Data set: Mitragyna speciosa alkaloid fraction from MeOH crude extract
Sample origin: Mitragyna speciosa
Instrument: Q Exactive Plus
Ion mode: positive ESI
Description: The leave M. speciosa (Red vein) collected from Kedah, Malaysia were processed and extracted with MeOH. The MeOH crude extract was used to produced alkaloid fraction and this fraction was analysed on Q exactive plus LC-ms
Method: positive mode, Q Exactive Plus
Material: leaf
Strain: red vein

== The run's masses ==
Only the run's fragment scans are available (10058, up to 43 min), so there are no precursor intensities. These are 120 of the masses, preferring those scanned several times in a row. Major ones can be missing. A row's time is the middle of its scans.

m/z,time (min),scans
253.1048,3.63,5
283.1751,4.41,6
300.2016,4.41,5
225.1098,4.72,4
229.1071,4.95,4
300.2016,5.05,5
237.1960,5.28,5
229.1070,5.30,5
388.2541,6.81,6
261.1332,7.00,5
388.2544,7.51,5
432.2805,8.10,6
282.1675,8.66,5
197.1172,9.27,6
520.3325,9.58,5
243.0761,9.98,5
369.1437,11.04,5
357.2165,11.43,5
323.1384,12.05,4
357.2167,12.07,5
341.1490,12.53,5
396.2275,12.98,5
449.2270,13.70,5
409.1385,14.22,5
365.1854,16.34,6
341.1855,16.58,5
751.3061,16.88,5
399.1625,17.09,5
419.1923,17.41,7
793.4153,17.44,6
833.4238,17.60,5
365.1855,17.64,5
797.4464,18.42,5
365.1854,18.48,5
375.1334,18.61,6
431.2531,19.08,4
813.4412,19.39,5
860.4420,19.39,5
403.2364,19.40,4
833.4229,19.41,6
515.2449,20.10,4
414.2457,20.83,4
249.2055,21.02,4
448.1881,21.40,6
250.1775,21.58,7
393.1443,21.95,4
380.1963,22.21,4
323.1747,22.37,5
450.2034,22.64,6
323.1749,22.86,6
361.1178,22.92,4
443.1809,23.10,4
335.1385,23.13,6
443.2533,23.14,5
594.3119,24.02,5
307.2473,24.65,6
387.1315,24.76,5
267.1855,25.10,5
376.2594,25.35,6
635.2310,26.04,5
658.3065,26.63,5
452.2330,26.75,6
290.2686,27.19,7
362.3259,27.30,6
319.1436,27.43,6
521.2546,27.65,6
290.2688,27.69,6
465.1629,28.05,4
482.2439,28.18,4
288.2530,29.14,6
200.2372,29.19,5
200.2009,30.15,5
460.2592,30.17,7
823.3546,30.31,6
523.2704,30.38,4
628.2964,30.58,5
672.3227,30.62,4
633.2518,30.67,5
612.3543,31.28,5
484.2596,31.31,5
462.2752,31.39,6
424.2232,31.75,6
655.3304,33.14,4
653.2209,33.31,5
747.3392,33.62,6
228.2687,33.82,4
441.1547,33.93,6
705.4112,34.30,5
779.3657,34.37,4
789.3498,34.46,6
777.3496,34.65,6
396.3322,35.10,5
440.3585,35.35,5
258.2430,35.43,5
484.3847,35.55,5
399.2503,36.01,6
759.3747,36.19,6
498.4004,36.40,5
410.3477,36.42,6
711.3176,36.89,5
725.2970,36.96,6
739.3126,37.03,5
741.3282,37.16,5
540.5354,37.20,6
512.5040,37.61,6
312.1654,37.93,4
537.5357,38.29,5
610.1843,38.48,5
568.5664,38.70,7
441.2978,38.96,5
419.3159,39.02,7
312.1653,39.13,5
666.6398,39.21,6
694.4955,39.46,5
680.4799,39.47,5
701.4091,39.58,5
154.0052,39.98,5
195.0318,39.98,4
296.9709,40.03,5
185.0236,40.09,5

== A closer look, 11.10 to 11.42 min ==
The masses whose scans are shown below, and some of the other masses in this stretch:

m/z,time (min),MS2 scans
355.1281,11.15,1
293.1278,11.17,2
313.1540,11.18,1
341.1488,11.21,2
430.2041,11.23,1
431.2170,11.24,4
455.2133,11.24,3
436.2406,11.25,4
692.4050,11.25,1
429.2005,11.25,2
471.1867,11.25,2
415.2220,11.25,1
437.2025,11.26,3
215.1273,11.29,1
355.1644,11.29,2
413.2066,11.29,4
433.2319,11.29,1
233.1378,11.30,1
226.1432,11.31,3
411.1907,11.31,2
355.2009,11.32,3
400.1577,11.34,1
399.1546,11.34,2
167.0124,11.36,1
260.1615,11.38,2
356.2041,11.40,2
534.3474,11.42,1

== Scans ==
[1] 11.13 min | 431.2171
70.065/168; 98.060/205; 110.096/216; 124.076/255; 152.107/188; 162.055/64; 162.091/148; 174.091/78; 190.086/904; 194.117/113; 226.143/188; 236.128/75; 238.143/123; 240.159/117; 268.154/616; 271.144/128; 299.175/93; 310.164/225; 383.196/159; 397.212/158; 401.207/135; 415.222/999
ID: Ion C23H31N2O6+, likely [M+H]+ of C23H30N2O6; structure open. Confidence 0.96.
Peak formulas, by exact mass: 401.207 C22H29N2O5+; 383.196 C22H27N2O4+; 310.164 C16H24NO5+; 299.175 C18H23N2O2+; 271.144 C16H19N2O2+; 268.154 C14H22NO4+; 240.159 C13H22NO3+; 238.143 C13H20NO3+; 236.128 C13H18NO3+; 226.143 C12H20NO3+; 194.117 C11H16NO2+; 190.086 C11H12NO2+; 174.091 C11H12NO+; 162.091 C10H12NO+; 162.055 C9H8NO2+; 152.107 C9H14NO+; 124.076 C7H10NO+; 110.096 C7H12N+; 98.060 C5H8NO+; 70.065 C4H8N+

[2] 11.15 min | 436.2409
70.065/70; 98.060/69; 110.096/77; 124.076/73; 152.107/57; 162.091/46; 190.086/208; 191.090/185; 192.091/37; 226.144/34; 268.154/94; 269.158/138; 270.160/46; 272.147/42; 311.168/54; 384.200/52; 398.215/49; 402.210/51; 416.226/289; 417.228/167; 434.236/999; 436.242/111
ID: Low-mass fragments fit 110.096 C7H12N+, 70.065 C4H8N+. No formula scored well. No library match.

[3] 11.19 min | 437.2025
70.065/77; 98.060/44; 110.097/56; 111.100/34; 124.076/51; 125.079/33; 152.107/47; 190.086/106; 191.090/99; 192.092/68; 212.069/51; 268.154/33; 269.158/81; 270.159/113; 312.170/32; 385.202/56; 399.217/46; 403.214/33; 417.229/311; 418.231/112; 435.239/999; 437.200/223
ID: Composition C23H30N2NaO5+; not identified further. Another ion of the same compound would help confirm this. Some main peaks are unassigned, so the spectrum may be mixed.

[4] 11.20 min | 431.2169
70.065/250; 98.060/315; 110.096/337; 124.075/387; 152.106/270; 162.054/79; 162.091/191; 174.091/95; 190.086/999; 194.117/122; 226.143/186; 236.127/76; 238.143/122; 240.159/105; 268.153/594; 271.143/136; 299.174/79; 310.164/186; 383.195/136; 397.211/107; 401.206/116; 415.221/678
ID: Ion C23H31N2O6+, likely [M+H]+ of C23H30N2O6; structure open. Confidence 0.96.
Peak formulas, by exact mass: 401.206 C22H29N2O5+; 383.195 C22H27N2O4+; 310.164 C16H24NO5+; 299.174 C18H23N2O2+; 271.143 C16H19N2O2+; 268.153 C14H22NO4+; 240.159 C13H22NO3+; 238.143 C13H20NO3+; 236.127 C13H18NO3+; 226.143 C12H20NO3+; 194.117 C11H16NO2+; 190.086 C11H12NO2+; 174.091 C11H12NO+; 162.091 C10H12NO+; 162.054 C9H8NO2+; 152.106 C9H14NO+; 124.075 C7H10NO+; 110.096 C7H12N+; 98.060 C5H8NO+; 70.065 C4H8N+

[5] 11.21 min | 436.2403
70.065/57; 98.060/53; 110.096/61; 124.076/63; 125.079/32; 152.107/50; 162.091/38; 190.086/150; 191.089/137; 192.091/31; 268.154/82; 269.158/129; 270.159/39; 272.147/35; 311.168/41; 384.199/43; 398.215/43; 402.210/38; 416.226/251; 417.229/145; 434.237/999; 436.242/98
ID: Low-mass fragments fit 110.096 C7H12N+, 70.065 C4H8N+. No formula scored well. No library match.

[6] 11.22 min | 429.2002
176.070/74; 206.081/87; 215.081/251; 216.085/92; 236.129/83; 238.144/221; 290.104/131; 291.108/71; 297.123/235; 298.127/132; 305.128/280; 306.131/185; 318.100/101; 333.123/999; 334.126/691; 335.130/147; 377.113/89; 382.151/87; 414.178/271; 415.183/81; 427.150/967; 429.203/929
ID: No formula scored well. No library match.

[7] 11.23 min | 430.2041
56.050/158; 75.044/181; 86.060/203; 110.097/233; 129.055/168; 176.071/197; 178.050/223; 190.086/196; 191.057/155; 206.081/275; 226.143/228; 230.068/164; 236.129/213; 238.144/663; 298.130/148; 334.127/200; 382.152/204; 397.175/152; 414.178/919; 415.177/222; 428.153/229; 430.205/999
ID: Low-mass fragments fit 110.097 C7H12N+, 86.060 C4H8NO+, 75.044 C3H7O2+, 56.050 C3H6N+. No formula scored well. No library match.

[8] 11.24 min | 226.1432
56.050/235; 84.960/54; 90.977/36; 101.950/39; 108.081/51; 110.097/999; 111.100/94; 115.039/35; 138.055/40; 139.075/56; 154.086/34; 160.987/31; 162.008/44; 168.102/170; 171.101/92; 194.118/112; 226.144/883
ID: Composition C12H20NO3+; not identified further. Possibly formed in the source. Confidence 0.91.
Peak formulas, by exact mass: 226.144 C12H20NO3+ (precursor); 194.118 C11H16NO2+; 171.101 C9H15O3+; 168.102 C9H14NO2+; 139.075 C8H11O2+; 138.055 C7H8NO2+; 110.097 C7H12N+; 108.081 C7H10N+; 56.050 C3H6N+

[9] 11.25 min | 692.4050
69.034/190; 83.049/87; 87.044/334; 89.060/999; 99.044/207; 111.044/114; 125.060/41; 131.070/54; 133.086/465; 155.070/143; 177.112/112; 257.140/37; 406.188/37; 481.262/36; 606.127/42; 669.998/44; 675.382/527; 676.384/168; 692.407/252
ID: Ion C30H62NO16+, likely [M+NH4]+ of C30H58O16; structure open. Confidence 0.94.
Peak formulas, by exact mass: 692.407 C30H62NO16+ (precursor); 675.382 C30H59O16+; 177.112 C8H17O4+; 155.070 C8H11O3+; 133.086 C6H13O3+; 131.070 C6H11O3+; 125.060 C7H9O2+; 111.044 C6H7O2+; 99.044 C5H7O2+; 89.060 C4H9O2+; 87.044 C4H7O2+; 83.049 C5H7O+; 69.034 C4H5O+

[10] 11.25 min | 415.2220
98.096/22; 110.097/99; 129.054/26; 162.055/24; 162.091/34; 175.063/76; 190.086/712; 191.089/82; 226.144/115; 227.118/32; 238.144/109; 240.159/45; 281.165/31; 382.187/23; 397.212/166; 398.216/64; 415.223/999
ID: Neutral formula C23H30N2O5 ([M+H]+); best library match 7-Hydroxymitragynine, SMILES CCC1CN2CCC3(O)C(=Nc4cccc(OC)c43)C2CC1C(=COC)C(=O)OC. Belongs to Corynanthean-type alkaloids.
Peak formulas, by exact mass: 415.223 C23H31N2O5+ (precursor); 397.212 C23H29N2O4+; 281.165 C18H21N2O+; 240.159 C13H22NO3+; 238.144 C13H20NO3+; 227.118 C14H15N2O+; 226.144 C12H20NO3+; 190.086 C11H12NO2+; 175.063 C10H9NO2+•; 162.091 C10H12NO+; 162.055 C9H8NO2+; 129.054 C6H9O3+; 110.097 C7H12N+; 98.096 C6H12N+

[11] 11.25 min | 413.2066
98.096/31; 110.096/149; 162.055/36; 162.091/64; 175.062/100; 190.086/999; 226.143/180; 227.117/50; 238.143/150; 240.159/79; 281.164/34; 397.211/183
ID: Ion C23H29N2O5+, likely [M+H]+ of C23H28N2O5; structure open. Confidence 0.95.
Peak formulas, by exact mass: 240.159 C13H22NO3+; 238.143 C13H20NO3+; 227.117 C14H15N2O+; 226.143 C12H20NO3+; 190.086 C11H12NO2+; 175.062 C10H9NO2+•; 162.091 C10H12NO+; 110.096 C7H12N+

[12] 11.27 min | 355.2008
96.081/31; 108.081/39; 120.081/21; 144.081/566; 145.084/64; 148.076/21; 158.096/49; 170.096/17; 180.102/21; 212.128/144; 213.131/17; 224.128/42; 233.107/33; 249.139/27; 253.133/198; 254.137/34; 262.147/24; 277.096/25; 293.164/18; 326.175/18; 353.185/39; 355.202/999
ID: Composition C21H27N2O3+; not identified further. Confidence 1.00. Class: Corynanthean-type alkaloids.
Peak formulas, by exact mass: 355.202 C21H27N2O3+ (precursor); 253.133 C16H17N2O+; 249.139 C17H17N2+; 224.128 C12H18NO3+; 212.128 C11H18NO3+; 158.096 C11H12N+; 144.081 C10H10N+; 108.081 C7H10N+; 96.081 C6H10N+

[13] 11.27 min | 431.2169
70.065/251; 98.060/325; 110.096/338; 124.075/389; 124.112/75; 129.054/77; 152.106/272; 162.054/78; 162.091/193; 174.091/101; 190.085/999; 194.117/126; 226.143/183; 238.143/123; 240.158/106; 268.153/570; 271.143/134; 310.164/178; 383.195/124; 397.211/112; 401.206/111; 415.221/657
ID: Ion C23H31N2O6+, likely [M+H]+ of C23H30N2O6; structure open. Confidence 0.96.
Peak formulas, by exact mass: 401.206 C22H29N2O5+; 383.195 C22H27N2O4+; 310.164 C16H24NO5+; 271.143 C16H19N2O2+; 268.153 C14H22NO4+; 240.158 C13H22NO3+; 238.143 C13H20NO3+; 226.143 C12H20NO3+; 194.117 C11H16NO2+; 190.085 C11H12NO2+; 174.091 C11H12NO+; 162.091 C10H12NO+; 162.054 C9H8NO2+; 152.106 C9H14NO+; 129.054 C6H9O3+; 124.112 C8H14N+; 124.075 C7H10NO+; 110.096 C7H12N+; 98.060 C5H8NO+; 70.065 C4H8N+

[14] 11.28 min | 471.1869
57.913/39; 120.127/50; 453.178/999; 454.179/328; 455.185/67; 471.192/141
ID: Best ion formula, uncertain: C23H32KN2O6+. Another ion of the same compound would help confirm this. Confidence 0.57.
Peak formulas, by exact mass: 471.192 C23H32KN2O6+ (precursor); 453.178 C23H30KN2O5+

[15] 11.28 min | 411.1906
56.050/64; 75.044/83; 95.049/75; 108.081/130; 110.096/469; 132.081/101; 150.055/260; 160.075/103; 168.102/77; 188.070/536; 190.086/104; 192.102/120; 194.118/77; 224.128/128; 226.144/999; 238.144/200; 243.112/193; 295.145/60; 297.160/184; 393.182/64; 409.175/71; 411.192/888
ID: Ion C23H27N2O5+, likely [M+H]+ of C23H26N2O5; structure open. Confidence 0.87.
Peak formulas, by exact mass: 411.192 C23H27N2O5+ (precursor); 393.182 C23H25N2O4+; 297.160 C18H21N2O2+; 295.145 C18H19N2O2+; 243.112 C14H15N2O2+; 238.144 C13H20NO3+; 226.144 C12H20NO3+; 224.128 C12H18NO3+; 194.118 C11H16NO2+; 192.102 C11H14NO2+; 190.086 C11H12NO2+; 188.070 C11H10NO2+; 168.102 C9H14NO2+; 160.075 C10H10NO+; 150.055 C8H8NO2+; 132.081 C9H10N+; 110.096 C7H12N+; 108.081 C7H10N+; 95.049 C6H7O+; 75.044 C3H7O2+; 56.050 C3H6N+

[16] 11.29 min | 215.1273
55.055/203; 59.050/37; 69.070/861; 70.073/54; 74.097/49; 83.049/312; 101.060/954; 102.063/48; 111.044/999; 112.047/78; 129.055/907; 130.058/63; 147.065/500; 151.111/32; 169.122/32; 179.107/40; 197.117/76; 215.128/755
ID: Composition C11H19O4+; not identified further. Confidence 1.00.
Peak formulas, by exact mass: 215.128 C11H19O4+ (precursor); 197.117 C11H17O3+; 179.107 C11H15O2+; 147.065 C6H11O4+; 129.055 C6H9O3+; 111.044 C6H7O2+; 101.060 C5H9O2+; 83.049 C5H7O+; 69.070 C5H9+; 55.055 C4H7+

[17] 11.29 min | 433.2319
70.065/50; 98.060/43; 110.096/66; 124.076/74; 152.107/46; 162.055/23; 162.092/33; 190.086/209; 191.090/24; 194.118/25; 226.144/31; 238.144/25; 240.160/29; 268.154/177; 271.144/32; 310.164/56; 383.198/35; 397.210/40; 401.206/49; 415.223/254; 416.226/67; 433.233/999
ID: Ion C23H33N2O6+, likely [M+H]+ of C23H32N2O6; structure open. Confidence 0.99. Class: Indoles and derivatives.
Structure candidates for C23H32N2O6 [M+H]+, most likely first: CCC1CN2CCC3(O)c4c(cccc4OC)NC3(O)C2CC1C(=COC)C(=O)OC 18%; not listed 82%
Peak formulas, by exact mass: 433.233 C23H33N2O6+ (precursor); 415.223 C23H31N2O5+; 401.206 C22H29N2O5+; 397.210 C23H29N2O4+; 383.198 C22H27N2O4+; 310.164 C16H24NO5+; 271.144 C16H19N2O2+; 268.154 C14H22NO4+; 240.160 C13H22NO3+; 238.144 C13H20NO3+; 226.144 C12H20NO3+; 194.118 C11H16NO2+; 190.086 C11H12NO2+; 162.092 C10H12NO+; 162.055 C9H8NO2+; 152.107 C9H14NO+; 124.076 C7H10NO+; 110.096 C7H12N+; 98.060 C5H8NO+; 70.065 C4H8N+

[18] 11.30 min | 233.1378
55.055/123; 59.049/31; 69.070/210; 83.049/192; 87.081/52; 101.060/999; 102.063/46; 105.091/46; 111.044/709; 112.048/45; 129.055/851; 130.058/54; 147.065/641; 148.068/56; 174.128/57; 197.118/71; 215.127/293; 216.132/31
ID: Tentatively neopentyl glycol adipate, CC(C)(CO)COC(=O)CCCCC(=O)O (C11H20O5, [M+H]+). Confidence 0.51. Class: Hydroxy acids and derivatives.
Structure candidates for C11H20O5 [M+H]+, most likely first: neopentyl glycol adipate, CC(C)(CO)COC(=O)CCCCC(=O)O 51%; 6-(3-hydroxypentoxy)-6-oxohexanoic acid, CCC(O)CCOC(=O)CCCCC(=O)O 4%; not listed 45%
Peak formulas, by exact mass: 215.127 C11H19O4+; 197.118 C11H17O3+; 147.065 C6H11O4+; 129.055 C6H9O3+; 111.044 C6H7O2+; 105.091 C5H13O2+; 101.060 C5H9O2+; 87.081 C5H11O+; 83.049 C5H7O+; 69.070 C5H9+; 55.055 C4H7+

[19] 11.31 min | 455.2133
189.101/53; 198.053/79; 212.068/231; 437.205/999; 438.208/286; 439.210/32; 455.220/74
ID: Ion C23H32N2NaO6+, likely [M+Na]+ of C23H32N2O6; structure open. Another ion of the same compound would help confirm this. Confidence 0.89.
Peak formulas, by exact mass: 455.220 C23H32N2NaO6+ (precursor); 437.205 C23H30N2NaO5+; 212.068 C11H11NNaO2+; 198.053 C10H9NNaO2+; 189.101 C11H13N2O+

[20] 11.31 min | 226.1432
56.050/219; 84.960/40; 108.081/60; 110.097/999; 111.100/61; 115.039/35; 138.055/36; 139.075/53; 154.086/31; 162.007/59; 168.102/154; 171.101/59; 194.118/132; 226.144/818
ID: Composition C12H20NO3+; not identified further. Possibly formed in the source. Confidence 0.91.
Peak formulas, by exact mass: 226.144 C12H20NO3+ (precursor); 194.118 C11H16NO2+; 171.101 C9H15O3+; 168.102 C9H14NO2+; 139.075 C8H11O2+; 110.097 C7H12N+; 108.081 C7H10N+; 56.050 C3H6N+

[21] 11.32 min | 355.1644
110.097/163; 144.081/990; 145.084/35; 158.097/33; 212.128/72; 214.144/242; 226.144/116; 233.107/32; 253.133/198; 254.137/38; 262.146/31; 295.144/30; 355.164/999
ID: Best ion formula, uncertain: C20H23N2O4+. Confidence 0.64.
Peak formulas, by exact mass: 355.164 C20H23N2O4+ (precursor); 253.133 C16H17N2O+; 212.128 C11H18NO3+; 144.081 C10H10N+; 110.097 C7H12N+

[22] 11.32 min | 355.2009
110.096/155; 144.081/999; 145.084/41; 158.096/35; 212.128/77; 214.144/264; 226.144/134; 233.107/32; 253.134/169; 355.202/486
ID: Composition C21H27N2O3+; not identified further. Confidence 1.00.
Peak formulas, by exact mass: 355.202 C21H27N2O3+ (precursor); 253.134 C16H17N2O+; 226.144 C12H20NO3+; 214.144 C11H20NO3+; 212.128 C11H18NO3+; 144.081 C10H10N+; 110.096 C7H12N+

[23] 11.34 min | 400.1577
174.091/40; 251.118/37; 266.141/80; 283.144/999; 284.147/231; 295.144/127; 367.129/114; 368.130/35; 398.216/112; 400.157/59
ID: Best ion formula, uncertain: C21H23N2O6+. The selected precursor is its M+1 isotope peak. Confidence 0.75.

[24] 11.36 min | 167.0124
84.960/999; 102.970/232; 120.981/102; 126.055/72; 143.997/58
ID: Reads as calcium adduct ion (CaC5H7N2O2+). Confidence 0.89.

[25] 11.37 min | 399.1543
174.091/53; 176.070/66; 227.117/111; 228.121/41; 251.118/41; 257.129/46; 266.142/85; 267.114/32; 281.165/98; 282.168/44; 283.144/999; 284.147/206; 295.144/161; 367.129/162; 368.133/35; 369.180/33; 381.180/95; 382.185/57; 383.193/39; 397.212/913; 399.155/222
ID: Ion C21H23N2O6+, likely [M+H]+ of C21H22N2O6; structure open. Confidence 0.74.
Peak formulas, by exact mass: 399.155 C21H23N2O6+ (precursor); 367.129 C20H19N2O5+; 295.144 C18H19N2O2+; 283.144 C17H19N2O2+; 281.165 C18H21N2O+; 257.129 C15H17N2O2+; 251.118 C16H15N2O+; 227.117 C14H15N2O+; 176.070 C10H10NO2+; 174.091 C11H12NO+

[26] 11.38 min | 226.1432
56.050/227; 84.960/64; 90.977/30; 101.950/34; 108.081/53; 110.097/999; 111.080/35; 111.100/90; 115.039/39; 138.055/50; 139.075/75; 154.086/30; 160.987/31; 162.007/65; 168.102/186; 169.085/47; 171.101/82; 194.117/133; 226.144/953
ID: Composition C12H20NO3+; not identified further. Possibly formed in the source. Confidence 0.91.
Peak formulas, by exact mass: 226.144 C12H20NO3+ (precursor); 194.117 C11H16NO2+; 171.101 C9H15O3+; 169.085 C9H13O3+; 168.102 C9H14NO2+; 139.075 C8H11O2+; 138.055 C7H8NO2+; 110.097 C7H12N+; 108.081 C7H10N+; 56.050 C3H6N+

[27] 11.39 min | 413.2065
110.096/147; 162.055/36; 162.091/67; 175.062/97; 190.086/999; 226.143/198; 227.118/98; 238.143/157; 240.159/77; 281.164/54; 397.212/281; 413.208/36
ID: Ion C23H29N2O5+, likely [M+H]+ of C23H28N2O5; structure open. Confidence 0.96.
Peak formulas, by exact mass: 413.208 C23H29N2O5+ (precursor); 281.164 C18H21N2O+; 240.159 C13H22NO3+; 238.143 C13H20NO3+; 227.118 C14H15N2O+; 226.143 C12H20NO3+; 190.086 C11H12NO2+; 162.091 C10H12NO+; 110.096 C7H12N+

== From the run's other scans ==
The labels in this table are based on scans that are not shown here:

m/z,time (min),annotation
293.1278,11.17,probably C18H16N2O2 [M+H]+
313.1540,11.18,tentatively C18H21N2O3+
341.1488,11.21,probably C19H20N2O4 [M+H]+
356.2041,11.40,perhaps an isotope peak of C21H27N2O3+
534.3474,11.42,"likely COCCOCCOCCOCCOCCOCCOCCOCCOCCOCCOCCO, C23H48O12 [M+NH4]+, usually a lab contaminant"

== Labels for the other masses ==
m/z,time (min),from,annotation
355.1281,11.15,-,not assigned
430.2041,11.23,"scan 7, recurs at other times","not assigned (perhaps background, or a peak's tail)"
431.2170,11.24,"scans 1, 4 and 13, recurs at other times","probably C23H30N2O6 [M+H]+ (perhaps background, or a peak's tail)"
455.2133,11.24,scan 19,probably C23H32N2O6 [M+Na]+
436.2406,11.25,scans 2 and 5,not assigned
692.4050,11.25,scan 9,probably C30H58O16 [M+NH4]+
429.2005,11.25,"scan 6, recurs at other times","not assigned (perhaps background, or a peak's tail)"
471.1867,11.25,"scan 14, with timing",probably [M+K]+ of the molecule that gives 455.2133 (C23H32N2O6)
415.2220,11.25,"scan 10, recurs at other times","putatively 7-Hydroxymitragynine, C23H30N2O5 [M+H]+ (perhaps background, or a peak's tail)"
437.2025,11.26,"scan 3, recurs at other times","probably C23H30N2NaO5+ (the spectrum may be mixed) (perhaps background, or a peak's tail)"
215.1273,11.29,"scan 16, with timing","probably [M+H-H2O]+ of the molecule that gives 233.1378 (tentatively neopentyl glycol adipate), usually a lab contaminant"
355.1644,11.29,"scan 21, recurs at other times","tentatively C20H23N2O4+ (perhaps background, or a peak's tail)"
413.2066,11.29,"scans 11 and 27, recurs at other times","probably C23H28N2O5 [M+H]+ (perhaps background, or a peak's tail)"
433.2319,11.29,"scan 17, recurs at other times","probably C23H32N2O6 [M+H]+ (perhaps background, or a peak's tail)"
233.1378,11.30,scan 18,"tentatively neopentyl glycol adipate, C11H20O5 [M+H]+, usually a lab contaminant"
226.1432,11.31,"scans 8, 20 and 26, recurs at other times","C12H20NO3+ (perhaps background, or a peak's tail)"
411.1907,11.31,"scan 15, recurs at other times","probably C23H26N2O5 [M+H]+ (perhaps background, or a peak's tail)"
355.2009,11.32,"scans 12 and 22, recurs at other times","C21H27N2O3+ (perhaps background, or a peak's tail)"
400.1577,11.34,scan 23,perhaps an isotope peak of C21H23N2O6+
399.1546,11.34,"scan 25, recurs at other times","probably C21H22N2O6 [M+H]+ (perhaps background, or a peak's tail)"
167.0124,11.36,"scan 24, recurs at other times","probably a calcium adduct ion (perhaps background, or a peak's tail)"
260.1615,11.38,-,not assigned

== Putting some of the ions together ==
- At 11.24 min, 2 masses probably come from one molecule, C23H32N2O6: 455.2133 [M+Na]+ and 471.1867 [M+K]+.
- At 11.30 min, 2 masses probably come from one molecule, tentatively neopentyl glycol adipate (C11H20O5), usually a lab contaminant: 233.1378 [M+H]+ and 215.1273 [M+H-H2O]+.